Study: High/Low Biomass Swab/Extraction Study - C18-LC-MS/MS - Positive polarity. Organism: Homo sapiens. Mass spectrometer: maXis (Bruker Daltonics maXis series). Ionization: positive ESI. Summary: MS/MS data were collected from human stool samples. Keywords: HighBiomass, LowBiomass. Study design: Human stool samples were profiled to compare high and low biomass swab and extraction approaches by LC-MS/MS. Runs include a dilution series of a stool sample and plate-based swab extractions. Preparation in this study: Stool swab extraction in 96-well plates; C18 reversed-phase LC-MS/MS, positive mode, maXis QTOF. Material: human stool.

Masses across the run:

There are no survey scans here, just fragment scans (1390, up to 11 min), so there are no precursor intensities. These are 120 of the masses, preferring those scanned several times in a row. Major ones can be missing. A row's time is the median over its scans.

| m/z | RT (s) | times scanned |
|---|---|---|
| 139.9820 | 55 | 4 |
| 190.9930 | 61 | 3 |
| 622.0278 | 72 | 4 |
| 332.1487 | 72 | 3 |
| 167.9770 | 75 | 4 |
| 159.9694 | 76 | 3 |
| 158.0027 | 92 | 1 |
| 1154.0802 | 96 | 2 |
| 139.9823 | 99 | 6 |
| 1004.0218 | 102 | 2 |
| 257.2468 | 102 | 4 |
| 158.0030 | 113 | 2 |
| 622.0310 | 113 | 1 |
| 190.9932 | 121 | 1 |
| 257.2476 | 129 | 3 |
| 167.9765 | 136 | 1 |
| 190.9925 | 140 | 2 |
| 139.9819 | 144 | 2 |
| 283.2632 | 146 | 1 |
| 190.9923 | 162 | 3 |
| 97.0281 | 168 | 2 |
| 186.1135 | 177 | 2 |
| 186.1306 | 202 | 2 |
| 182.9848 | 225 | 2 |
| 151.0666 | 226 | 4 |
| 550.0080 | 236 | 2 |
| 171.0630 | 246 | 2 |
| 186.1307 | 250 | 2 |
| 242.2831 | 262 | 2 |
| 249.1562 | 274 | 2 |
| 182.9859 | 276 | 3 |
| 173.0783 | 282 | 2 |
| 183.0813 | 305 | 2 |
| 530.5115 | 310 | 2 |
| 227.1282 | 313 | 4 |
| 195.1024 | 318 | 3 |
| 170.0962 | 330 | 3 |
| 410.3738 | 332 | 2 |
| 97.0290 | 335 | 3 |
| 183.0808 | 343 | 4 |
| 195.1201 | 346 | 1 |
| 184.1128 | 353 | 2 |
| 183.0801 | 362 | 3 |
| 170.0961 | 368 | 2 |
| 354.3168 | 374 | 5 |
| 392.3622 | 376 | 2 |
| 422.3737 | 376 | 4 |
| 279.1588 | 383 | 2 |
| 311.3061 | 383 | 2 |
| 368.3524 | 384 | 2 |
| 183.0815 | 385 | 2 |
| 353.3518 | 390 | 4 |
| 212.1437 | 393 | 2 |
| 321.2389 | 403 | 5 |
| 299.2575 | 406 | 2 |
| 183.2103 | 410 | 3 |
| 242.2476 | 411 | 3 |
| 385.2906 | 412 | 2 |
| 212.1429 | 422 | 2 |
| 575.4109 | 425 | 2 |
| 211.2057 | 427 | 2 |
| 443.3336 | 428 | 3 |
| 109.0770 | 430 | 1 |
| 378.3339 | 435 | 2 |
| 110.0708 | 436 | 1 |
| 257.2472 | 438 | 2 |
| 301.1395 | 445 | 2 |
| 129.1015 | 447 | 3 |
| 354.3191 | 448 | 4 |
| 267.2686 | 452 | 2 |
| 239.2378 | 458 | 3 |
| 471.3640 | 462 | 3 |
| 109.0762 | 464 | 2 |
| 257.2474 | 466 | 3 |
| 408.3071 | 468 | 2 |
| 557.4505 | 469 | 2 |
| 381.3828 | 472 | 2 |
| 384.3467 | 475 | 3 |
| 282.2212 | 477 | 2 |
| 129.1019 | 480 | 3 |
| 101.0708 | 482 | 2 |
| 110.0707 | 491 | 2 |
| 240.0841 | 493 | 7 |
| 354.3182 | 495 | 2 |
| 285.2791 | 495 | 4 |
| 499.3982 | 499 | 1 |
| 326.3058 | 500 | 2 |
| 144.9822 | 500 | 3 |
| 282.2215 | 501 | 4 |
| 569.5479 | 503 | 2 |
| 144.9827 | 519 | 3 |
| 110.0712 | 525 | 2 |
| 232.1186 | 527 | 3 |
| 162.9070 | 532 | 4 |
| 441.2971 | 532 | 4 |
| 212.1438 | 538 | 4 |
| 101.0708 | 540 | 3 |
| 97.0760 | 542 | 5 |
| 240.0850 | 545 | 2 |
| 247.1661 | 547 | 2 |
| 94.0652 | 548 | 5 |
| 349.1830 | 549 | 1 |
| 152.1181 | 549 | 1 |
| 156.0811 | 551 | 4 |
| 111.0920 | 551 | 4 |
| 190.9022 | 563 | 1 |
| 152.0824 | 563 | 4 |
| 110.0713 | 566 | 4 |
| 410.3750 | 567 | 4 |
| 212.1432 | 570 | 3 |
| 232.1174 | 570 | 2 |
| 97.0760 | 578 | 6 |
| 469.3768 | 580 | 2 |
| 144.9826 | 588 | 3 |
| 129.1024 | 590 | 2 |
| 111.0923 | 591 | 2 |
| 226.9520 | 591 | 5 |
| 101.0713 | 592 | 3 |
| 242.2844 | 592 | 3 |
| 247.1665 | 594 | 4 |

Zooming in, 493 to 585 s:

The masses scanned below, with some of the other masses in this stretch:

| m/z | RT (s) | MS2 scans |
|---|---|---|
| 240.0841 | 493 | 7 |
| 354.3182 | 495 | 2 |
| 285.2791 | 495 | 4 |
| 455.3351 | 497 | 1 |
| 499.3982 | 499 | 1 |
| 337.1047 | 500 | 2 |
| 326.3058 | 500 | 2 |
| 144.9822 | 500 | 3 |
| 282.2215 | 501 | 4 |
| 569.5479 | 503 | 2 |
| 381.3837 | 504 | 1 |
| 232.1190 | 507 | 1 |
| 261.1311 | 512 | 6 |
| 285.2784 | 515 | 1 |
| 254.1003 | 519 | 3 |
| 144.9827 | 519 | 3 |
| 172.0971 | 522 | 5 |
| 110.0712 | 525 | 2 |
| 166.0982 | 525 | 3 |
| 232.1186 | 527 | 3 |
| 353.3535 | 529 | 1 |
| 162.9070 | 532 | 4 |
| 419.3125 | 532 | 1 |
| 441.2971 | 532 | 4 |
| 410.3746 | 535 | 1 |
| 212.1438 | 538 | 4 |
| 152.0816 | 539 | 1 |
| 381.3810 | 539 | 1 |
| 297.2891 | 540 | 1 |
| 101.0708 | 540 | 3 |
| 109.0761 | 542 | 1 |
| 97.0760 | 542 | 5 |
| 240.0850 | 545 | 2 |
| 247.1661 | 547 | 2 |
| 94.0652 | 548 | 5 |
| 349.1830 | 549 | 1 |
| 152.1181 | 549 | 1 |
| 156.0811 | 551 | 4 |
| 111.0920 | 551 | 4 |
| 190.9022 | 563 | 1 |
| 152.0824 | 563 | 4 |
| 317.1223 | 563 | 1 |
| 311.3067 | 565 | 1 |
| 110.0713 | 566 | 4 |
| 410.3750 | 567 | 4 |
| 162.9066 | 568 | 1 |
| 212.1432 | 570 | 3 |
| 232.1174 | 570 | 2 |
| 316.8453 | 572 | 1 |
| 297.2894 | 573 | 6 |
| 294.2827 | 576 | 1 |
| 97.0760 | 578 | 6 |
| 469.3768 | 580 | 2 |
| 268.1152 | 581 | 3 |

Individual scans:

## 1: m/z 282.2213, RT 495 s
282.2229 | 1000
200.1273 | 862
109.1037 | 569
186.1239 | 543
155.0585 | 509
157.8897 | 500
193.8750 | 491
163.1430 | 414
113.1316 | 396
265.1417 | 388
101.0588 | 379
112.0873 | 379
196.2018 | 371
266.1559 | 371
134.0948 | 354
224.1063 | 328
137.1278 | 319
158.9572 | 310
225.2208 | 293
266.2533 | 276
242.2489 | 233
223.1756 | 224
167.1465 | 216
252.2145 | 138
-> Low-mass fragments fit 163.1430 C7H19N2O2+.

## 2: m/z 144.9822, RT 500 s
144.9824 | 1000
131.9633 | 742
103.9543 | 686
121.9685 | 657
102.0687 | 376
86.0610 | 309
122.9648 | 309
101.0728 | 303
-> Reads as iron adduct ion (FeC3H7NO2+). Estimated probability 0.95.

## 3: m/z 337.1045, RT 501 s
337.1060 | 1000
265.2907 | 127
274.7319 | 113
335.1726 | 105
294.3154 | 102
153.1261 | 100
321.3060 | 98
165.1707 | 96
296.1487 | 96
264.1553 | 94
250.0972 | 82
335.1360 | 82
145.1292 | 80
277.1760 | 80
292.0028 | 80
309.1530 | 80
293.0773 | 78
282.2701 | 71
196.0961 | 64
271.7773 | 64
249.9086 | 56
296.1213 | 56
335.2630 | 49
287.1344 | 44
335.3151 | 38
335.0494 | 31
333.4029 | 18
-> Best ion formula, uncertain: C18H18NaO5+. This ion alone may not settle the call.

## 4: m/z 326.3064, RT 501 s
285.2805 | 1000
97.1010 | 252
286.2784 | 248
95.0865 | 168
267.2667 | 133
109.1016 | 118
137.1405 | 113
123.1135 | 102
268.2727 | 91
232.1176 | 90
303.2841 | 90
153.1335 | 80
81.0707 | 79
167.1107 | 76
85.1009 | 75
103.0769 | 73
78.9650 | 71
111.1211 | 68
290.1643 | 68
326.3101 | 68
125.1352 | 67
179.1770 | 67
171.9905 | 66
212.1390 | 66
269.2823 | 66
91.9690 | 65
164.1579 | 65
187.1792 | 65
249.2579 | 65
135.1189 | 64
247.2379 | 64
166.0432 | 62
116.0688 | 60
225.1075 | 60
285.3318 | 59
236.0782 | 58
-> Composition C20H40NO2+; not identified further. Estimated probability 0.94.
Assigned peaks: 285.2805 C18H37O2+ (loss of C2H3N); 269.2823 C18H37O+ (loss of C2H3NO); 267.2667 C18H35O+ (loss of C2H5NO); 249.2579 C18H33+ (loss of C2H7NO2); 109.1016 C8H13+; 103.0769 C5H11O2+; 97.1010 C7H13+; 95.0865 C7H11+; 85.1009 C6H13+; 81.0707 C6H9+

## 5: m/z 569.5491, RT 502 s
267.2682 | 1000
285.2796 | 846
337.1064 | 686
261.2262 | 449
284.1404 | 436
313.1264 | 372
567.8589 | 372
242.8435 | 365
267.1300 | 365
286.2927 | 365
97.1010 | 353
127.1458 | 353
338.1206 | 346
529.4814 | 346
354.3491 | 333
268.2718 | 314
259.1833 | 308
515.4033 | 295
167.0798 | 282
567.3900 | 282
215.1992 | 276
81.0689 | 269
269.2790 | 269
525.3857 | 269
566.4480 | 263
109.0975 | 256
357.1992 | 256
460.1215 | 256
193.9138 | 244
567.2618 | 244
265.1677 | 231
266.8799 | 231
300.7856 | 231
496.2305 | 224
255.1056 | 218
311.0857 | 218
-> Best ion formula, uncertain: C36H73O4+. This ion alone may not settle the call. Much of the strong signal is not assigned to this ion.

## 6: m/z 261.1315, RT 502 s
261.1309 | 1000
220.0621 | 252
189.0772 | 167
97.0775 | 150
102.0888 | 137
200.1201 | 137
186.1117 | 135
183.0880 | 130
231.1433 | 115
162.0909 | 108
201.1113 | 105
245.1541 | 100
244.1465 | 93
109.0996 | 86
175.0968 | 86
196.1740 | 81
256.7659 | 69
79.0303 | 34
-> Losses from the precursor: C2H4O2 to 201.1113. Low-mass fragments fit 97.0775 C5H9N2+.

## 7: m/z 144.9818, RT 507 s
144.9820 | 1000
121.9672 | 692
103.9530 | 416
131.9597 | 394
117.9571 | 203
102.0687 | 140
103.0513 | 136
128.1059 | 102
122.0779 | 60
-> Reads as iron adduct ion (FeC3H7NO2+). Estimated probability 0.95.

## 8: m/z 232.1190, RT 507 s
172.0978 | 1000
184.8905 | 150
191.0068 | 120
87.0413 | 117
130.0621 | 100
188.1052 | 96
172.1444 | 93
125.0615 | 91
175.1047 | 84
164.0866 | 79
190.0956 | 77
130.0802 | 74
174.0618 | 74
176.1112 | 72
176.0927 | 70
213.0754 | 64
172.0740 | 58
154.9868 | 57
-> Best ion formula, uncertain: C10H18NO5+. This ion alone may not settle the call. Estimated probability 0.60.
Assigned peaks: 176.0927 C7H14NO4+ (loss of C3H4O); 172.0978 C8H14NO3+ (loss of C2H4O2)

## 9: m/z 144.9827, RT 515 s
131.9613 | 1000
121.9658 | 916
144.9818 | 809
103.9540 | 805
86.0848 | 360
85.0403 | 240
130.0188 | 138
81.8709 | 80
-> Reads as iron adduct ion (FeC3H7NO2+). Estimated probability 0.95.

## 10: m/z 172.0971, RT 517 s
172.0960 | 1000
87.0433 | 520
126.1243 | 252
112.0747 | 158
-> Ion C8H14NO3+, likely [M+H]+ of C8H13NO3; structure open. Estimated probability 0.89.
Assigned peaks: 172.0960 C8H14NO3+ precursor; 112.0747 C6H10NO+ (loss of C2H4O2); 87.0433 C4H7O2+ (loss of C4H7NO)

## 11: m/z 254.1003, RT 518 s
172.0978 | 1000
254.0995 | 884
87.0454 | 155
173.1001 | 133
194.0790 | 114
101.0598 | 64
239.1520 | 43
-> Tentatively 2-[acetyl(2-acetyloxyethyl)amino]ethyl acetate, CC(=O)OCCN(CCOC(C)=O)C(C)=O (C10H17NO5, [M+Na]+). Estimated probability 0.62.
Assigned peaks: 254.0995 C10H17NNaO5+ precursor; 194.0790 C8H13NNaO3+ (loss of C2H4O2); 172.0978 C8H14NO3+ (loss of C2H3NaO2); 101.0598 C5H9O2+ (loss of C5H8NNaO3); 87.0454 C4H7O2+ (loss of C6H10NNaO3)
Chance of each structure for C10H17NO5 [M+Na]+: 2-[acetyl(2-acetyloxyethyl)amino]ethyl acetate, CC(=O)OCCN(CCOC(C)=O)C(C)=O: 0.62; something else: 0.38

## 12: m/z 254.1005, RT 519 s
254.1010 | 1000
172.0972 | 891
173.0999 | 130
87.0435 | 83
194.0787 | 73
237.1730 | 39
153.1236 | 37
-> Tentatively 2-[acetyl(2-acetyloxyethyl)amino]ethyl acetate, CC(=O)OCCN(CCOC(C)=O)C(C)=O (C10H17NO5, [M+Na]+). A better scan would help confirm this. Estimated probability 0.53.
Assigned peaks: 254.1010 C10H17NNaO5+ precursor; 194.0787 C8H13NNaO3+ (loss of C2H4O2); 172.0972 C8H14NO3+ (loss of C2H3NaO2); 87.0435 C4H7O2+ (loss of C6H10NNaO3)
Chance of each structure for C10H17NO5 [M+Na]+: 2-[acetyl(2-acetyloxyethyl)amino]ethyl acetate, CC(=O)OCCN(CCOC(C)=O)C(C)=O: 0.53; something else: 0.47

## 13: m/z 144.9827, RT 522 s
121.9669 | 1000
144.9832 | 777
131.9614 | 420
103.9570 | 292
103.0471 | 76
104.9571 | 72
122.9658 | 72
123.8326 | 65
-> Reads as inorganic or metal-containing ion. Estimated probability 0.80.

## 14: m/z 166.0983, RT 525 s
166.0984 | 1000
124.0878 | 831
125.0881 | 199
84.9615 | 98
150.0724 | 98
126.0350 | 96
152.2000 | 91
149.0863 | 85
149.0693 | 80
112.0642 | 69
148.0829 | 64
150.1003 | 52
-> Best ion formula, uncertain: C8H12N3O+. A better scan would help confirm this. Estimated probability 0.75.
Assigned peaks: 166.0984 C8H12N3O+ precursor; 124.0878 C6H10N3+ (loss of C2H2O)

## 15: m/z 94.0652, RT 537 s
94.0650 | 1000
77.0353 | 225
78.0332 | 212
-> Best ion formula, uncertain: C6H8N+. This ion alone may not settle the call.

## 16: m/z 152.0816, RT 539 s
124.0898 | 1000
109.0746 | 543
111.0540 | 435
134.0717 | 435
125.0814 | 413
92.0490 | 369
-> Composition C7H10N3O+; not identified further.

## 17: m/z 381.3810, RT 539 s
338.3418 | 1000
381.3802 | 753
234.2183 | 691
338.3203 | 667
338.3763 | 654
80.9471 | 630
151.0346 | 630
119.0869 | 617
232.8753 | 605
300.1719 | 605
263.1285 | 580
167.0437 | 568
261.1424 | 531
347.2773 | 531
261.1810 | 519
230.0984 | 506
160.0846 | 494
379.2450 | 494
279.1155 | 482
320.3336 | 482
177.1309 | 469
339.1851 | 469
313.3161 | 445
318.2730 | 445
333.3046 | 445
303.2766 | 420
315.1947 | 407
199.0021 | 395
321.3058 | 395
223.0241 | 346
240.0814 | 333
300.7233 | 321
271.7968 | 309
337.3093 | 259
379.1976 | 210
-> Losses from the precursor: HNCO to 338.3763, C5H8 to 313.3161.

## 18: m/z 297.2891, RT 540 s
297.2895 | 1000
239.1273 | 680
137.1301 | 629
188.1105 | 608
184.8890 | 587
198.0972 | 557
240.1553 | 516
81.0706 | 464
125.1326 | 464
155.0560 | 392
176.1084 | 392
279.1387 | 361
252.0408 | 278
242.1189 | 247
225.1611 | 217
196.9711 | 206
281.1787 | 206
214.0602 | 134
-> Low-mass fragments fit 125.1326 C9H17+, 81.0706 C6H9+.

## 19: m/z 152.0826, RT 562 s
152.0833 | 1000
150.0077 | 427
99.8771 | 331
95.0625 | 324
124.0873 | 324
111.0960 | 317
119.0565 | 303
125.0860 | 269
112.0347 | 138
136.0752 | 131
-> Best ion formula, uncertain: C7H10N3O+. A better scan would help confirm this.

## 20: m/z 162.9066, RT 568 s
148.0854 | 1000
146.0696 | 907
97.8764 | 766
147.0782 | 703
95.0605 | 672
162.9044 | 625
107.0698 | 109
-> Not annotated.

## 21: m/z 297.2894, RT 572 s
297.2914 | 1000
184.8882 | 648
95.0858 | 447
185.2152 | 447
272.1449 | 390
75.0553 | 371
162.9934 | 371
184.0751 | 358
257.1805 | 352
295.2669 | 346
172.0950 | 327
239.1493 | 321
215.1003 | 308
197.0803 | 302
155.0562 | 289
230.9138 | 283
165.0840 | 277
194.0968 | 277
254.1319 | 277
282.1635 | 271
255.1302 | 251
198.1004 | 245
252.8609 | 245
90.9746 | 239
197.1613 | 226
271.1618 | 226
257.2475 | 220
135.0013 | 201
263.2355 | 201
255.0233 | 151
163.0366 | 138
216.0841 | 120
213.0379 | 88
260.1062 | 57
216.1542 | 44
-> Low-mass fragments fit 95.0858 C7H11+, 75.0553 C2H7N2O+.

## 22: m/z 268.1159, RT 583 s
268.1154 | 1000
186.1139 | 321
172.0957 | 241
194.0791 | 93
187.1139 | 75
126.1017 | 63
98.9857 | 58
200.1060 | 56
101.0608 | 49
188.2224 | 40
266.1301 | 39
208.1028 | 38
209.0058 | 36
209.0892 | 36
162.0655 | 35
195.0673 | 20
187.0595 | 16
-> Ion C11H19NNaO5+, likely [M+Na]+ of C11H19NO5; structure open. Estimated probability 0.91.
Assigned peaks: 268.1154 C11H19NNaO5+ precursor; 194.0791 C8H13NNaO3+ (loss of C3H6O2); 186.1139 C9H16NO3+ (loss of C2H3NaO2); 101.0608 C5H9O2+ (loss of C6H10NNaO3)
Chance of each structure for C11H19NO5 [M+Na]+: CCC(=O)OCCN(CCOC(C)=O)C(C)=O (in silico): 0.11; 2-[formyl(2-propanoyloxyethyl)amino]ethyl propanoate, CCC(=O)OCCN(C=O)CCOC(=O)CC: 0.09; something else: 0.80

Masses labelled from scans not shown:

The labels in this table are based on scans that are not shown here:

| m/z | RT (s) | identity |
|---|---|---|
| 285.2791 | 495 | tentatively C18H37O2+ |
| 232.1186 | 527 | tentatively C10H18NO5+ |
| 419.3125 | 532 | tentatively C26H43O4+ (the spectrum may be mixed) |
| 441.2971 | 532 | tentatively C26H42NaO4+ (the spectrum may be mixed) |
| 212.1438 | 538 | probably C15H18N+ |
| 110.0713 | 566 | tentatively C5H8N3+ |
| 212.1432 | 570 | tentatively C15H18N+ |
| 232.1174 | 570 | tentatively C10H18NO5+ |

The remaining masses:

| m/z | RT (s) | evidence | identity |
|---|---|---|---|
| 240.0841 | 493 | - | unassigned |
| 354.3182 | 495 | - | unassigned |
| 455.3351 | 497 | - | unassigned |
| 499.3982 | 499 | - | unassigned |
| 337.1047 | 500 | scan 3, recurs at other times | tentatively C18H18NaO5+ (perhaps background, or a peak's tail) |
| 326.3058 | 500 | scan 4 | C20H40NO2+ |
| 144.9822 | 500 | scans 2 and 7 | probably an iron adduct ion |
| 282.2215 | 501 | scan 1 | unassigned |
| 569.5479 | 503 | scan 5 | tentatively C36H73O4+ (the spectrum may be mixed) |
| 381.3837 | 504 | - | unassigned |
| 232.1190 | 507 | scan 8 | tentatively C10H18NO5+ |
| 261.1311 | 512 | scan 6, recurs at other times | unassigned (perhaps background, or a peak's tail) |
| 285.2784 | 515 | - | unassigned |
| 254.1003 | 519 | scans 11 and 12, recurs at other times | tentatively 2-[acetyl(2-acetyloxyethyl)amino]ethyl acetate, C10H17NO5 [M+Na]+, usually a lab contaminant (perhaps background, or a peak's tail) |
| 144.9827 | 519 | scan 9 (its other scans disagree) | probably an iron adduct ion |
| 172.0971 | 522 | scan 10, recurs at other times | probably C8H13NO3 [M+H]+ (perhaps background, or a peak's tail) |
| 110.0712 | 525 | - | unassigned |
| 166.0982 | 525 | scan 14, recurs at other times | tentatively C8H12N3O+ (perhaps background, or a peak's tail) |
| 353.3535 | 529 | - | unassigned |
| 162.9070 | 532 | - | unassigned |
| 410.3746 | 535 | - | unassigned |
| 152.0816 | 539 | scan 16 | probably C7H10N3O+ |
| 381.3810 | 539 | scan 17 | unassigned |
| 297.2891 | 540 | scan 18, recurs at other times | unassigned (perhaps background, or a peak's tail) |
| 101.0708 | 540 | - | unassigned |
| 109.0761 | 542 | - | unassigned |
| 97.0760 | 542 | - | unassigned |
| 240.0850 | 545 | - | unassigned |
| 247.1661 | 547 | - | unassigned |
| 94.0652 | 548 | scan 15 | tentatively C6H8N+ |
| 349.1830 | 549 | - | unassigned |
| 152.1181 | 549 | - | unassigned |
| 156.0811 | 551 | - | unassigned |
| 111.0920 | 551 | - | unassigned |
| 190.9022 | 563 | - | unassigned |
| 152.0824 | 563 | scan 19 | tentatively C7H10N3O+ |
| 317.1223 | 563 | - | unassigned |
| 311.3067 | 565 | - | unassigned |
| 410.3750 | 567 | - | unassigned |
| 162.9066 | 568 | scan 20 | unassigned |
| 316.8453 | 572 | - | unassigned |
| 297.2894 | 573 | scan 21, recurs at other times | unassigned (perhaps background, or a peak's tail) |
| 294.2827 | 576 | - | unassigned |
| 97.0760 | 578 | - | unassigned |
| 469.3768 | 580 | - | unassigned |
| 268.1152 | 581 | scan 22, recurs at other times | probably C11H19NO5 [M+Na]+ (perhaps background, or a peak's tail) |